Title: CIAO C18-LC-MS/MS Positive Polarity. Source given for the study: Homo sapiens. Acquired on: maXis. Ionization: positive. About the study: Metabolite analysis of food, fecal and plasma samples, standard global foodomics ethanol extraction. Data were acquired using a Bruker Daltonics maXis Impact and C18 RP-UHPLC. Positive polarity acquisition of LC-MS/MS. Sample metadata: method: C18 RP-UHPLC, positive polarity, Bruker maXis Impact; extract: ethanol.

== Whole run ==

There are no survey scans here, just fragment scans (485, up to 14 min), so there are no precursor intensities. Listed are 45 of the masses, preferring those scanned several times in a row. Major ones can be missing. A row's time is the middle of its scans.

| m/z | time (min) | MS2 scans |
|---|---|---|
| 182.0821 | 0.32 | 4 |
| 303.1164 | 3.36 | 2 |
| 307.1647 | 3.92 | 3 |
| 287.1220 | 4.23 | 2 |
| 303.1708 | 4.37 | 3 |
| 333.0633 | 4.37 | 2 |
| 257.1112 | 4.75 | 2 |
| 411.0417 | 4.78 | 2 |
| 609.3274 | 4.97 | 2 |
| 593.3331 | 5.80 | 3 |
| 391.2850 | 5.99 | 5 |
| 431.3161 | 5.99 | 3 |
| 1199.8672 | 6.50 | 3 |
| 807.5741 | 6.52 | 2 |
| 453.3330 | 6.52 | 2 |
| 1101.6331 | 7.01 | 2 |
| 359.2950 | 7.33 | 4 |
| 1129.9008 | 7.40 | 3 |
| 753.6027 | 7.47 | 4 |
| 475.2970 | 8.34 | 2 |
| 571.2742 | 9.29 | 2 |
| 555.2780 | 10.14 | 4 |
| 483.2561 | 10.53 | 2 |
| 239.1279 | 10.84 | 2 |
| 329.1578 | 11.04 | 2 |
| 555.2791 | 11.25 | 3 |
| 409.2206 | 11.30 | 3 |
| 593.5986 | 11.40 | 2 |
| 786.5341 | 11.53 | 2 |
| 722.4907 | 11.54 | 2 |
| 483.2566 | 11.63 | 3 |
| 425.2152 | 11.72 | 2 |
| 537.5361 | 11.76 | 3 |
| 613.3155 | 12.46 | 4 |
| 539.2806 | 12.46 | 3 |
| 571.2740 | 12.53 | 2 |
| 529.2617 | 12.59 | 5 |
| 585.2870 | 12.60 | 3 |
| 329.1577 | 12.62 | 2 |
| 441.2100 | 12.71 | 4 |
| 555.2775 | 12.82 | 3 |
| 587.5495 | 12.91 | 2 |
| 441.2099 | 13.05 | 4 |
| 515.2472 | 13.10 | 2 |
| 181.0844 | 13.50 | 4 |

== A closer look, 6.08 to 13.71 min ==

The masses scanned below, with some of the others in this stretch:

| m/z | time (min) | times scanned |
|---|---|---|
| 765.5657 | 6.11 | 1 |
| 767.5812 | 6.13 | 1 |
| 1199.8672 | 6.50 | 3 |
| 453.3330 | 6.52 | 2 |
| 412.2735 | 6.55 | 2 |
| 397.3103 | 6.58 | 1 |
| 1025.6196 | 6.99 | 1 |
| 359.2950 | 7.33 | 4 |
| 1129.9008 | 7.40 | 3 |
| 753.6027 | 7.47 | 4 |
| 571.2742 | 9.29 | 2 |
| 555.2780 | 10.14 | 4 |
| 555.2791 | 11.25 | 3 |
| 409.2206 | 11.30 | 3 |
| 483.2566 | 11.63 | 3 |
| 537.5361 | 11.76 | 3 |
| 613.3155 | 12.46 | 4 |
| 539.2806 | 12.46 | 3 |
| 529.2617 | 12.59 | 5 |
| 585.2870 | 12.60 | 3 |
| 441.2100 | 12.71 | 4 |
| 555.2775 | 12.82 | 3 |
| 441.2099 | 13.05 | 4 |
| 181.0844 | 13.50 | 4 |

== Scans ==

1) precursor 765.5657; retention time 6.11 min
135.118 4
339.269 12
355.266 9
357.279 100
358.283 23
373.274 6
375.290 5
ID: Tentative composition C48H77O7+. This scan alone may not settle the call.
Peaks:
135.118 = C10H15+
339.269 = C24H35O+
355.266 = C24H35O2+
357.279 = C24H37O2+
373.274 = C24H37O3+
375.290 = C24H39O3+

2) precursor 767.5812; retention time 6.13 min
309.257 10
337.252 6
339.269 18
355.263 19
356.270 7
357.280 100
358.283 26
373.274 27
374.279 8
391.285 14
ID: [M+H]+ of C48H78O7; a weak lead is CC(CCC(=O)OC1CCC2(C)C(C1)CC(O)C1C2CCC2(C)C(C(C)CCC(=O)O)CCC12)C1CCC2C3C(O)CC4CC(O)CCC4(C)C3CCC12C or something close to it. Class: Steroids and steroid derivatives.
Possible structures for C48H78O7 [M+H]+ (probability):
10% CC(CCC(=O)OC1CCC2(C)C(CCC3C2CC(O)C2(C)C(C(C)CCC(=O)O)CCC32)C1)C1CCC2C3CCC4CC(O)CCC4(C)C3CC(O)C12C
10% CC(CCC(=O)OC1CCC2(C)C(C1)CC(O)C1C2CCC2(C)C(C(C)CCC(=O)O)CCC12)C1CCC2C3C(O)CC4CC(O)CCC4(C)C3CCC12C
4% CC(CCC(=O)O)C1CCC2C3C(O)CC4CC(OC(=O)CCC(C)C5CCC6C7CCC8CC(O)CCC8(C)C7CC(O)C56C)CCC4(C)C3CCC12C
3% CC(CCC(=O)OC1CCC2(C)C(CCC3C2CC(O)C2(C)C(C(C)CCC(=O)O)CCC32)C1)C1CCC2C3C(O)CC4CC(O)CCC4(C)C3CCC12C
73% something else
Peaks:
337.252 = C24H33O+
339.269 = C24H35O+
357.280 = C24H37O2+
373.274 = C24H37O3+
391.285 = C24H39O4+

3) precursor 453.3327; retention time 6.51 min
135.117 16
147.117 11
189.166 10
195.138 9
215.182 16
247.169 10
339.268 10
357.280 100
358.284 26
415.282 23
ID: Fragments with one fitting formula: 147.117 C11H15+, 135.117 C10H15+. Tentative formulas, best first: C25H45N2O5+, score 0.49. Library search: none.

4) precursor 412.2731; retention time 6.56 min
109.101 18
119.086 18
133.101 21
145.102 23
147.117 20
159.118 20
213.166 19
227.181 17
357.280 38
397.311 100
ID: Fragments with one fitting formula: 159.118 C12H15+, 147.117 C11H15+, 145.102 C11H13+, 133.101 C10H13+, 119.086 C9H11+, 109.101 C8H13+. No formula scored well. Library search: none.

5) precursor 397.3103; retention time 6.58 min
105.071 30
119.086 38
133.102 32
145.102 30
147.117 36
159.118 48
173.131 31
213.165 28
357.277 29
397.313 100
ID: Ion formula C27H41O2+; adduct and structure open. Class: Steroids and steroid derivatives.
Peaks:
105.071 = C8H9+
119.086 = C9H11+
133.102 = C10H13+
145.102 = C11H13+
147.117 = C11H15+
159.118 = C12H15+
213.165 = C16H21+ loss of C11H20O2
397.313 = precursor

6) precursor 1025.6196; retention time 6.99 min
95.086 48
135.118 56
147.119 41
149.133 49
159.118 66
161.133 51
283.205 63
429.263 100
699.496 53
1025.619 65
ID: Fragments with one fitting formula: 161.133 C12H17+, 159.118 C12H15+, 149.133 C11H17+, 135.118 C10H15+, 95.086 C7H11+. No formula scored well. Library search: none.

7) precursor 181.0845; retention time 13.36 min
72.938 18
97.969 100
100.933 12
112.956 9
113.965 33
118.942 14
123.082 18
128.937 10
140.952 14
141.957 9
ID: Likely inorganic or metal-containing ion.

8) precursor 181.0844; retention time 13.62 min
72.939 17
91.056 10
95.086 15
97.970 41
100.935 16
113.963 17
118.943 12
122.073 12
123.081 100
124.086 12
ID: Likely inorganic or metal-containing ion. This scan alone may not settle the call.

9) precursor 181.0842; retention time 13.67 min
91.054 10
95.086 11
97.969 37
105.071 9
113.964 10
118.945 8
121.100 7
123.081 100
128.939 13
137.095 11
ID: Likely inorganic or metal-containing ion. This scan alone may not settle the call.

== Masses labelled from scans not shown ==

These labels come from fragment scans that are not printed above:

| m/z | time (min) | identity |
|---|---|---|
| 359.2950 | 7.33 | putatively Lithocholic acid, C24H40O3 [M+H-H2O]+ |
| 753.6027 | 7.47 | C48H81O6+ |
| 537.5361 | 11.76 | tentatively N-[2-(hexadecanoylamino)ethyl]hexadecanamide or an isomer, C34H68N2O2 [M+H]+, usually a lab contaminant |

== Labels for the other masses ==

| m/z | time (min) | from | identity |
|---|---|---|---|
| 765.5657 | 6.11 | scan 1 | tentatively C48H77O7+ |
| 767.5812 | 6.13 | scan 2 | tentatively CC(CCC(=O)OC1CCC2(C)C(C1)CC(O)C1C2CCC2(C)C(C(C)CCC(=O)O)CCC12)C1CCC2C3C(O)CC4CC(O)CCC4(C)C3CCC12C or an isomer, C48H78O7 [M+H]+ |
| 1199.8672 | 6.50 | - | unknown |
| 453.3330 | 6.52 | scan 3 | unknown |
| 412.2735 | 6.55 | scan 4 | unknown |
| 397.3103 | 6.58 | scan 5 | C27H41O2+ |
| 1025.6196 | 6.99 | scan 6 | unknown |
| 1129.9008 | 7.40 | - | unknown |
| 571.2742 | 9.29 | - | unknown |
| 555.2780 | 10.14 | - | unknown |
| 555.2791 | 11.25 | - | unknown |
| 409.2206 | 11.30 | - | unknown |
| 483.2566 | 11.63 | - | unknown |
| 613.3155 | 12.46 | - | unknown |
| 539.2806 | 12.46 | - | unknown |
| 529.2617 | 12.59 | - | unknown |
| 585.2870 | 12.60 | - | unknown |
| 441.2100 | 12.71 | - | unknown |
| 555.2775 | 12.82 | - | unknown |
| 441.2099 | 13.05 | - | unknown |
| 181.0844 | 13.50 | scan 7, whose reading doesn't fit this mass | unknown |